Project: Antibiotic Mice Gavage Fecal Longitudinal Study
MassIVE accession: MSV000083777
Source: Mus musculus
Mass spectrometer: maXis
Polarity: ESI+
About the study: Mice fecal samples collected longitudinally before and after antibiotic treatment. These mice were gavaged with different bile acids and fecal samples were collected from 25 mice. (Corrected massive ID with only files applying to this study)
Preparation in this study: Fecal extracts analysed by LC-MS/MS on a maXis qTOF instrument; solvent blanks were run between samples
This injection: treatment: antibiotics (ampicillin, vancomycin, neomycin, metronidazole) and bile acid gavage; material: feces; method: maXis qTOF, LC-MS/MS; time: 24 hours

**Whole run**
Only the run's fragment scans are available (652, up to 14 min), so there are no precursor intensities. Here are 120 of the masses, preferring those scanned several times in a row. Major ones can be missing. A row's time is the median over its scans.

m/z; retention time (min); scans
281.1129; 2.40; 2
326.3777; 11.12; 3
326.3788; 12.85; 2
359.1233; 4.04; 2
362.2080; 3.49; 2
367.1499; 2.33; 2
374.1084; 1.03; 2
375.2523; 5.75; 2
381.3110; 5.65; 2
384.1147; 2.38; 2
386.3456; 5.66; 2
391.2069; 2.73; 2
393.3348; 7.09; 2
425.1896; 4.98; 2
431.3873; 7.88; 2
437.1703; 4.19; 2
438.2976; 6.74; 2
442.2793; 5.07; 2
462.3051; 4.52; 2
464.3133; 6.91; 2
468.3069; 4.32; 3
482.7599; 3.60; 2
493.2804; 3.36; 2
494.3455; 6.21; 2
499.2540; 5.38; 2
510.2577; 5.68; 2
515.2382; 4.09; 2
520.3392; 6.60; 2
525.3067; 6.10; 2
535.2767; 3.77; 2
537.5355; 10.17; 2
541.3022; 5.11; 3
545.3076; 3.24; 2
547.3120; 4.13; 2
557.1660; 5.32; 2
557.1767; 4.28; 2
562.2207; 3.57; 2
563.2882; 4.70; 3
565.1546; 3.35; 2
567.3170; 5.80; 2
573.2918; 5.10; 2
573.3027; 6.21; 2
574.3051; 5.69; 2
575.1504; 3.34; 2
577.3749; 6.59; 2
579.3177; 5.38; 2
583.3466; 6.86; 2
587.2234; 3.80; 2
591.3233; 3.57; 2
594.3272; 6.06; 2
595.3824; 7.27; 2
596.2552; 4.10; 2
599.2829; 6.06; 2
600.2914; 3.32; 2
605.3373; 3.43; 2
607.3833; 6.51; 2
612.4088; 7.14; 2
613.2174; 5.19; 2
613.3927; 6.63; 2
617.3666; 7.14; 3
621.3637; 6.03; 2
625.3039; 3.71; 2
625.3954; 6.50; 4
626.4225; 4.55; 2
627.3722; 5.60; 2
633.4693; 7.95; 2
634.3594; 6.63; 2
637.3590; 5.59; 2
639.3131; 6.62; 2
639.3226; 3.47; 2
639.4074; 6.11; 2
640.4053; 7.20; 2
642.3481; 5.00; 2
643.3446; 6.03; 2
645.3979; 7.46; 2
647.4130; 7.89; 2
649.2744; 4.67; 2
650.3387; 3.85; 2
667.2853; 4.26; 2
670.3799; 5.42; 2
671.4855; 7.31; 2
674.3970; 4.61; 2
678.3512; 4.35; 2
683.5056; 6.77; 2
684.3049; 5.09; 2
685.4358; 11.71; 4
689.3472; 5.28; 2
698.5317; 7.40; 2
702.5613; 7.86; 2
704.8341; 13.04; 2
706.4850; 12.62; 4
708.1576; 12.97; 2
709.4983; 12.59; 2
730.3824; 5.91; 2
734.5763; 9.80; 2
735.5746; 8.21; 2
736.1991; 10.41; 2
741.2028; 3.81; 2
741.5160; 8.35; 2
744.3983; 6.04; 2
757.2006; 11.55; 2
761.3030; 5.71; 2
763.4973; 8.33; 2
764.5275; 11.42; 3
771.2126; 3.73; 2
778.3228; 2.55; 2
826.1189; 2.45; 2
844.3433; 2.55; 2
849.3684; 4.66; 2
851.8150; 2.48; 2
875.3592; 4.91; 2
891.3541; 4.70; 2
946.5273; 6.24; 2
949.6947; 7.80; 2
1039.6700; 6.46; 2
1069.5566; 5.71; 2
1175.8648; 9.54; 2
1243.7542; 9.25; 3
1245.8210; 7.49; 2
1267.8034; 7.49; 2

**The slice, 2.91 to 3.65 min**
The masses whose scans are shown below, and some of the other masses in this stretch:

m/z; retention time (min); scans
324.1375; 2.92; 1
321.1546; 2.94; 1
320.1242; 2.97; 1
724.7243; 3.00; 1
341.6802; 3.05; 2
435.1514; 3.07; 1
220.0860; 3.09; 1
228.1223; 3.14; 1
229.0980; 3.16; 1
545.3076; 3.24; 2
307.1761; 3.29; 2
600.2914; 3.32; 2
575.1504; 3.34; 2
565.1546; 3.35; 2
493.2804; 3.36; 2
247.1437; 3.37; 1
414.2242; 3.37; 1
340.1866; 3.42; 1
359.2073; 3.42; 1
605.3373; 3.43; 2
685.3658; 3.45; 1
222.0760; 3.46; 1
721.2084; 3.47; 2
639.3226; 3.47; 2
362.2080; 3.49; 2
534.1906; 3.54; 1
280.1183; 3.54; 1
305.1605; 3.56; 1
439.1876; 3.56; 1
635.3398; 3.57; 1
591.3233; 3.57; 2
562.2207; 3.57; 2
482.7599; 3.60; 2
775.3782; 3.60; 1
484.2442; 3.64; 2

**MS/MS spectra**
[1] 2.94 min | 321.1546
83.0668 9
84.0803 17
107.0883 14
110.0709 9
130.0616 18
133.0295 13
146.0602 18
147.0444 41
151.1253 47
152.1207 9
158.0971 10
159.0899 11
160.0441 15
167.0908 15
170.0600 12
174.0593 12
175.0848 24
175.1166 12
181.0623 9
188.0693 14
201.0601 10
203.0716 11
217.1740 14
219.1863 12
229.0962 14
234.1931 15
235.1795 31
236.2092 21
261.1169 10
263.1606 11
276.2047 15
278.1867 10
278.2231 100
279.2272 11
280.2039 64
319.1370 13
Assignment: Low-mass fragments fit 158.0971 C11H12N+, 84.0803 C5H10N+. Often a marker: 84.0803 (lysine or pipecolate immonium); isomers are possible.

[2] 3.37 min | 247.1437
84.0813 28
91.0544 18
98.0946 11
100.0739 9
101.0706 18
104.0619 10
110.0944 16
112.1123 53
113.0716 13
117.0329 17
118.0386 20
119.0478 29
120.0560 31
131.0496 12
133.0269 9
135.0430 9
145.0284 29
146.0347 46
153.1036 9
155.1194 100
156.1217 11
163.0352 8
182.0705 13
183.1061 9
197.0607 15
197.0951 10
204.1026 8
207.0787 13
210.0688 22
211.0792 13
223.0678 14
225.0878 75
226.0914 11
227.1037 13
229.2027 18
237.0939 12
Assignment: Low-mass fragments fit 113.0716 C5H9N2O+, 112.1123 C7H14N+, 101.0706 C4H9N2O+, 91.0544 C7H7+, 84.0813 C5H10N+. Often a marker: 91.0544 (benzyl or tropylium), 84.0813 (lysine or pipecolate immonium); isomers are possible.

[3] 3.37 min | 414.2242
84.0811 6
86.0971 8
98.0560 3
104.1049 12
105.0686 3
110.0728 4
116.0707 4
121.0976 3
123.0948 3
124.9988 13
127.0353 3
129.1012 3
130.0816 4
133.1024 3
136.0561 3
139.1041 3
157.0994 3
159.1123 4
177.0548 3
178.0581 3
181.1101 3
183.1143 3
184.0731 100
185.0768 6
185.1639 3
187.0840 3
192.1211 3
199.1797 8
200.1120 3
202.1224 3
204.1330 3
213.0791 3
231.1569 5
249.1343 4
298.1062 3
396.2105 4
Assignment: Tentatively the lipid LPC 9:0;O (C17H36NO8P, [M+H]+).
Fragment ions:
184.0731 C5H15NO4P+
124.9988 C2H6O4P+
86.0971 C5H12N+
84.0811 C5H10N+

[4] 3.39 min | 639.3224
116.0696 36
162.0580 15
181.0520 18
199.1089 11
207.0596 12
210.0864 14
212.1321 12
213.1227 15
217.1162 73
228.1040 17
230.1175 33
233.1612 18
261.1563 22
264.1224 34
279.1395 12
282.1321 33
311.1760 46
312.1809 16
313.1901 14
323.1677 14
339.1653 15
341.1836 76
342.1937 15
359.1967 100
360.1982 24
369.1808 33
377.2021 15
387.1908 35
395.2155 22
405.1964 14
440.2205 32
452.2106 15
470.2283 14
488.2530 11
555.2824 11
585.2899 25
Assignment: Likely formula C30H46N4O11 ([M+H]+, ion C30H47N4O11+).
Possible structures for C30H46N4O11 [M+H]+ (probability):
CC(C)CC(NC(=O)C(Cc1ccccc1)NCC(=O)C(O)C(O)C(O)CO)C(=O)NC(C(=O)N1CCCC1C(=O)O)C(C)O (in silico), p=12%
something else, p=88%
Fragment ions:
585.2899 C30H41N4O8+ (3 H2O lost)
488.2530 C29H34N3O4+
470.2283 C27H34O7+•
452.2106 C19H34NO11+ (C11H13N3 lost)
440.2205 C17H34N3O10+ (C13H13NO lost)
405.1964 C16H29N4O8+
387.1908 C21H27N2O5+
377.2021 C15H29N4O7+
369.1808 C21H25N2O4+
359.1967 C20H27N2O4+
342.1937 C20H26N2O3+•
313.1901 C19H25N2O2+
311.1760 C19H23N2O2+
282.1321 C14H20NO5+
264.1224 C14H18NO4+
261.1563 C10H21N4O4+
233.1612 C9H21N4O3+
230.1175 C14H16NO2+
213.1227 C10H17N2O3+
210.0864 C9H12N3O3+
207.0596 C6H11N2O6+
199.1089 C12H13N3+•
181.0520 C12H7NO+•
116.0696 C5H10NO2+

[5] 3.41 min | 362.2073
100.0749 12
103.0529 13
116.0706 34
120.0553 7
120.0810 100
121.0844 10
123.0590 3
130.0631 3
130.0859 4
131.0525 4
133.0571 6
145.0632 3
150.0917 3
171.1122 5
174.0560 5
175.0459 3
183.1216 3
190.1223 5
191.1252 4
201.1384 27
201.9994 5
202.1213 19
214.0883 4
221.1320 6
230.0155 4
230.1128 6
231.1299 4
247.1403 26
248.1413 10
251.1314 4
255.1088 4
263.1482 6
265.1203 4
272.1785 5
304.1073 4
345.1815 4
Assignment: [M+H]+ of C19H27N3O4; a weak lead is Val-Phe-Pro, CC(C)C(N)C(=O)NC(Cc1ccccc1)C(=O)N1CCCC1C(=O)O or something close to it.
Possible structures for C19H27N3O4 [M+H]+ (probability):
Val-Phe-Pro, CC(C)C(N)C(=O)NC(Cc1ccccc1)C(=O)N1CCCC1C(=O)O, p=7%
Phe-Val-Pro, CC(C)C(NC(=O)C(N)Cc1ccccc1)C(=O)N1CCCC1C(=O)O, p=5%
something else, p=88%
Fragment ions:
230.1128 C9H16N3O4+ (C10H12 lost)
221.1320 C17H17+
202.1213 C13H16NO+ (C6H12N2O3 lost)
201.1384 C13H17N2+ (C6H11NO4 lost)
190.1223 C12H16NO+ (C7H12N2O3 lost)
171.1122 C8H15N2O2+ (C11H13NO2 lost)
120.0810 C8H10N+
120.0553 C6H6N3+
116.0706 C5H10NO2+
100.0749 C5H10NO+

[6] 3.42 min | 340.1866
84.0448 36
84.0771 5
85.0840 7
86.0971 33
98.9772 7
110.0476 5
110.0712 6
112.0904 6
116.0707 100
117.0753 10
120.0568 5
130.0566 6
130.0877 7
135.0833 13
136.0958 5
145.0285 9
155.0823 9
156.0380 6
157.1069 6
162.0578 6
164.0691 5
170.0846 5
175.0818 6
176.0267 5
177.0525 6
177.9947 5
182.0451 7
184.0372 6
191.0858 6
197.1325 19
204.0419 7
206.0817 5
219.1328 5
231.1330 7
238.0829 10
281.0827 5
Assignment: Ion formula probably C16H26N3O5+.
Possible structures for C16H25N3O5 [M+H]+ (probability):
CCC(C)C(NC(=O)C1CCC(=O)N1)C(=O)N1CCCC1C(=O)O, p=22%
CC(C)CC(NC(=O)C1CCC(=O)N1)C(=O)N1CCCC1C(=O)O, p=15%
C=CC(=O)NCC(=O)NC(C(=O)N1CCCC1C(=O)O)C(C)CC (in silico), p=3%
something else, p=60%
Fragment ions:
238.0829 C10H12N3O4+ (C6H14O lost)
231.1330 C10H19N2O4+ (C6H7NO lost)
219.1328 C9H19N2O4+ (C7H7NO lost)
206.0817 C11H12NO3+ (C5H14N2O2 lost)
197.1325 C15H17+
191.0858 C15H11+
182.0451 C8H8NO4+ (C8H18N2O lost)
145.0285 C9H5O2+
136.0958 C5H14NO3+
116.0707 C5H10NO2+
110.0712 C5H8N3+
86.0971 C5H12N+
84.0448 C4H6NO+

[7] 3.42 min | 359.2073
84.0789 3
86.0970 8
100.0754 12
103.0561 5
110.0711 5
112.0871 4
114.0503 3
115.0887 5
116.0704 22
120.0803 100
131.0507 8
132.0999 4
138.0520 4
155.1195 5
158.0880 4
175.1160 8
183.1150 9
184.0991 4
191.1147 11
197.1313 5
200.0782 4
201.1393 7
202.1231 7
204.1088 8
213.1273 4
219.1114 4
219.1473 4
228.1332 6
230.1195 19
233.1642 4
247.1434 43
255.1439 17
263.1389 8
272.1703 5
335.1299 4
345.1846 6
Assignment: Tentative formulas, best first: C19H27N4O3+, score 0.19. Low-mass fragments fit 120.0803 C8H10N+, 116.0704 C5H10NO2+, 86.0970 C5H12N+. Often a marker: 120.0803 (phenylalanine immonium); isomers are possible.

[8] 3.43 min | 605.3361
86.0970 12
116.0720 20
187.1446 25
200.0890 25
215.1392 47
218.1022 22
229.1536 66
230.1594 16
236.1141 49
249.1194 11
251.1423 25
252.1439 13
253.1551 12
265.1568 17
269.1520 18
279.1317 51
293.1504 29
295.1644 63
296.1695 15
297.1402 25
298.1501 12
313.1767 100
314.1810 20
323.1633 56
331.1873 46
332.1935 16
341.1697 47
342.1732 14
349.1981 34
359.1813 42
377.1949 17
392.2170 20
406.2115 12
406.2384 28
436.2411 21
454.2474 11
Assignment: Likely formula C27H48N4O11 ([M+H]+, ion C27H49N4O11+).
Fragment ions:
454.2474 C26H34N2O5+•
359.1813 C16H27N2O7+
349.1981 C15H29N2O7+
341.1697 C16H25N2O6+
331.1873 C15H27N2O6+
323.1633 C21H23O3+
313.1767 C15H25N2O5+
298.1501 C11H24NO8+
297.1402 C9H21N4O7+
295.1644 C15H23N2O4+
293.1504 C15H21N2O4+
253.1551 C13H21N2O3+
252.1439 C10H22NO6+
251.1423 C18H19O+
249.1194 C8H17N4O5+
236.1141 C12H16N2O3+•
229.1536 C11H21N2O3+
218.1022 C9H16NO5+
215.1392 C10H19N2O3+
200.0890 C7H12N4O3+•
187.1446 C9H19N2O2+
86.0970 C5H12N+

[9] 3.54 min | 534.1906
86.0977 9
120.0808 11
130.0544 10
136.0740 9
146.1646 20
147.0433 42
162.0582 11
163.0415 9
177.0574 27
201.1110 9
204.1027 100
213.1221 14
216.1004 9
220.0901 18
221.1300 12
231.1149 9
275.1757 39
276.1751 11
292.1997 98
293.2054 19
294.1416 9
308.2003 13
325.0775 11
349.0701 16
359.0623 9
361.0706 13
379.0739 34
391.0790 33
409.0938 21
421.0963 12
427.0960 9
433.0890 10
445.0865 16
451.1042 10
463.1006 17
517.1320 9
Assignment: Likely formula C25H31N3O8S ([M+H]+, ion C25H32N3O8S+). This scan alone may not settle the call.
Possible structures for C25H31N3O8S [M+H]+ (probability):
O=C(C=Cc1ccc(O)cc1)NCCCCNCCCNC(=O)C=Cc1ccc(O)c(OS(=O)(=O)O)c1 (in silico), p=10%
O=C(C=Cc1ccc(O)cc1)NCCCCNCCCNC(=O)C=Cc1ccc(OS(=O)(=O)O)c(O)c1 (in silico), p=4%
something else, p=86%
Fragment ions:
421.0963 C20H21O8S+ (C5H11N3 lost)
409.0938 C19H21O8S+ (C6H11N3 lost)
361.0706 C13H17N2O8S+ (C12H15N lost)
349.0701 C12H17N2O8S+ (C13H15N lost)
292.1997 C16H26N3O2+
275.1757 C16H23N2O2+
231.1149 C10H19N2O2S+
220.0901 C11H14N3S+
216.1004 C13H14NO2+
213.1221 C10H17N2O3+
204.1027 C12H14NO2+
201.1110 C10H17O4+
177.0574 C7H13O3S+
162.0582 C6H12NO2S+
147.0433 C9H7O2+
146.1646 C7H20N3+
120.0808 C8H10N+

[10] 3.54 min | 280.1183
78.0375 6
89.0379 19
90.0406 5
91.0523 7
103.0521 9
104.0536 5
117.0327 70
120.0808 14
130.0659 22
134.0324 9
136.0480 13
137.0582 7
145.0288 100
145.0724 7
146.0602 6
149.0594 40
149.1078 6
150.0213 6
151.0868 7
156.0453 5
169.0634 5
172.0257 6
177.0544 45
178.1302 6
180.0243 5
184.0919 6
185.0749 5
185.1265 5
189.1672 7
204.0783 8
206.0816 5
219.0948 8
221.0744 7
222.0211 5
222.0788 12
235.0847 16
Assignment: Likely formula C14H17NO5 ([M+H]+, ion C14H18NO5+).
Possible structures for C14H17NO5 [M+H]+ (probability):
COc1cc(C=CC(=O)OCC(=O)N(C)C)ccc1O, p=11%
COc1cc(C=CC(=O)NCCCC(=O)O)ccc1O (in silico), p=5%
CCNC(=O)COC(=O)C=Cc1ccc(O)c(OC)c1, p=5%
CCOC(=O)CNC(=O)C=Cc1ccc(O)c(OC)c1, p=5%
something else, p=74%
Fragment ions:
235.0847 C12H13NO4+•
206.0816 C11H12NO3+ (C3H6O2 lost)
177.0544 C10H9O3+ (C4H9NO2 lost)
169.0634 C12H9O+
149.0594 C9H9O2+ (C5H9NO3 lost)
146.0602 C9H8NO+ (C5H10O4 lost)
145.0288 C9H5O2+ (C5H13NO3 lost)
130.0659 C9H8N+ (C5H10O5 lost)
120.0808 C8H10N+ (C6H8O5 lost)
117.0327 C8H5O+ (C6H13NO4 lost)
89.0379 C7H5+ (C7H13NO5 lost)

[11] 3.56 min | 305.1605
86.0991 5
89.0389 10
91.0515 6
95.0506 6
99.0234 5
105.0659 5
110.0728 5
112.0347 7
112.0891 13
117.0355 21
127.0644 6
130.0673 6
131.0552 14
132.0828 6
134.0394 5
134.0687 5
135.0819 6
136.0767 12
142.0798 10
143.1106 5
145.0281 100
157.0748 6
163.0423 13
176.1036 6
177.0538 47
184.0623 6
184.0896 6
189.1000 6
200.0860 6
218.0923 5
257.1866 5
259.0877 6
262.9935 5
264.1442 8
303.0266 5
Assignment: Tentative formulas, best first: C15H21N4O3+, score 0.34. Low-mass fragments fit 89.0389 C7H5+.

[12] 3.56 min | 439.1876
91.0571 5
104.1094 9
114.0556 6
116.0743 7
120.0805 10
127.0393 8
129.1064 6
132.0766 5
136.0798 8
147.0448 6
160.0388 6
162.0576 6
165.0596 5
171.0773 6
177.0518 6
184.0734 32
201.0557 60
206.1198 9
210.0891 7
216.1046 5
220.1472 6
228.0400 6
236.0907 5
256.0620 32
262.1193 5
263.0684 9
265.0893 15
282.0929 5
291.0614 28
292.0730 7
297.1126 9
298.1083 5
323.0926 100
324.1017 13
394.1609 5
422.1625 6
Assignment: Tentative formulas, best first: C21H31N2O6S+, score 0.25. Low-mass fragments fit 127.0393 C6H7O3+, 120.0805 C8H10N+, 114.0556 C5H8NO2+.

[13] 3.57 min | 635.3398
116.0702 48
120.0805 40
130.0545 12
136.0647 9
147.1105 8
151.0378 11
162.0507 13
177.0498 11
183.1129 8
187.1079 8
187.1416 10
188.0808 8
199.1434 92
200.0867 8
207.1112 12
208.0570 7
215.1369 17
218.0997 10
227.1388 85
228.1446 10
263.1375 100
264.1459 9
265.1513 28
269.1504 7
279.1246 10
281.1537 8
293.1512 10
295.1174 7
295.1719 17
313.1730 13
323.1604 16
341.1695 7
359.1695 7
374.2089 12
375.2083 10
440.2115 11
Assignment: Low-mass fragments fit 120.0805 C8H10N+, 116.0702 C5H10NO2+. Often a marker: 120.0805 (phenylalanine immonium); isomers are possible.

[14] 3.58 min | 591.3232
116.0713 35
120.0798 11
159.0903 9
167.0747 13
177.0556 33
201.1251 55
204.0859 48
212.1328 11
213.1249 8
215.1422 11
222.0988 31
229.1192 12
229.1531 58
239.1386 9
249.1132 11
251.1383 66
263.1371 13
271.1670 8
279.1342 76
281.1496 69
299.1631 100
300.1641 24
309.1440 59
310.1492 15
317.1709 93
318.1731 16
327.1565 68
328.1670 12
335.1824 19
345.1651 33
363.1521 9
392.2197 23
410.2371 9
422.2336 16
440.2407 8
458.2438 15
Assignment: Likely formula C26H46N4O11 ([M+H]+, ion C26H47N4O11+).
Fragment ions:
410.2371 C18H36NO9+ (C8H11N3O2 lost)
392.2197 C22H32O6+•
345.1651 C15H25N2O7+
335.1824 C14H27N2O7+
327.1565 C15H23N2O6+
317.1709 C14H25N2O6+
309.1440 C15H21N2O5+
299.1631 C19H23O3+
281.1496 C14H21N2O4+
279.1342 C14H19N2O4+
263.1371 C14H19N2O3+
251.1383 C13H19N2O3+
239.1386 C12H19N2O3+
229.1531 C11H21N2O3+
229.1192 C10H17N2O4+
222.0988 C11H14N2O3+•
215.1422 C15H19O+
204.0859 C8H14NO5+
201.1251 C12H15N3+•
120.0798 C8H10N+
116.0713 C5H10NO2+

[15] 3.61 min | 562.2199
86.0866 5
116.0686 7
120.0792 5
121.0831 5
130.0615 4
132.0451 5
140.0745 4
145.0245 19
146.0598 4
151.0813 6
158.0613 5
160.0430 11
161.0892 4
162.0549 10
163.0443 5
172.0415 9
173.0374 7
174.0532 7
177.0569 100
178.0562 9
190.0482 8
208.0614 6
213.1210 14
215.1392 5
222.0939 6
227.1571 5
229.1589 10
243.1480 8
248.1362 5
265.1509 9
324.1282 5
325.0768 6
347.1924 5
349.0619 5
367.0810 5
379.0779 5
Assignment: Likely formula C27H35N3O8S ([M+H]+, ion C27H36N3O8S+). This scan alone may not settle the call.
Possible structures for C27H35N3O8S [M+H]+ (probability):
COc1cc(C=CC(=O)NCCCCNC(=O)CC(SCC(N)C(=O)O)c2ccc(O)c(OC)c2)ccc1O (in silico), p=12%
something else, p=88%
Fragment ions:
367.0810 C20H15O7+
243.1480 C15H19N2O+
229.1589 C16H21O+
227.1571 C12H23N2S+
222.0939 C12H16NOS+
215.1392 C10H19N2O3+
208.0614 C10H10NO4+
172.0415 C7H10NO2S+
162.0549 C9H8NO2+
160.0430 C6H10NO2S+
146.0598 C9H8NO+
145.0245 C4H5N2O4+
132.0451 C8H6NO+
130.0615 C4H8N3O2+

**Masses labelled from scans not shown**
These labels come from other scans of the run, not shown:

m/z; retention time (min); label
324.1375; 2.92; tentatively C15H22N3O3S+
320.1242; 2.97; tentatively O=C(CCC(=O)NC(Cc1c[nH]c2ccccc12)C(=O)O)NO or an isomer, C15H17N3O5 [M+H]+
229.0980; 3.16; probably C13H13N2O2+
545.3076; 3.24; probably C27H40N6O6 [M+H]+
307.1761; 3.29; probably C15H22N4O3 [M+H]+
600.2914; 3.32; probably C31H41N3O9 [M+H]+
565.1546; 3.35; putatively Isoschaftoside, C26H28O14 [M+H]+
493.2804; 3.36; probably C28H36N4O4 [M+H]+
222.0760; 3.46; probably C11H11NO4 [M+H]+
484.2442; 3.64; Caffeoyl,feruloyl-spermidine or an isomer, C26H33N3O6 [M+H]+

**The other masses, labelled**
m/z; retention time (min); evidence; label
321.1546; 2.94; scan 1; no label
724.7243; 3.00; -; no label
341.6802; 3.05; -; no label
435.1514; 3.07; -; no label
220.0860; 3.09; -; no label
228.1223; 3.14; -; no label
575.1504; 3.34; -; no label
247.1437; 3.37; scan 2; no label
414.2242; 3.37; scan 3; tentatively LPC 9:0;O, C17H36NO8P [M+H]+
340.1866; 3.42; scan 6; tentatively C16H26N3O5+
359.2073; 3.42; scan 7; no label
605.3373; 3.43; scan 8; probably C27H48N4O11 [M+H]+
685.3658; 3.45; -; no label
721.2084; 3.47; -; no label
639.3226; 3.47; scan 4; probably C30H46N4O11 [M+H]+
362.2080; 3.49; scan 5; tentatively Val-Phe-Pro or an isomer, C19H27N3O4 [M+H]+
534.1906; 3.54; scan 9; probably C25H31N3O8S [M+H]+
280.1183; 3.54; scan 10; probably C14H17NO5 [M+H]+
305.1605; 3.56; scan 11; no label
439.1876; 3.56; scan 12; no label
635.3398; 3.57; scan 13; no label
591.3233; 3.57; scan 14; probably C26H46N4O11 [M+H]+
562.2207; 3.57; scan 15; probably C27H35N3O8S [M+H]+
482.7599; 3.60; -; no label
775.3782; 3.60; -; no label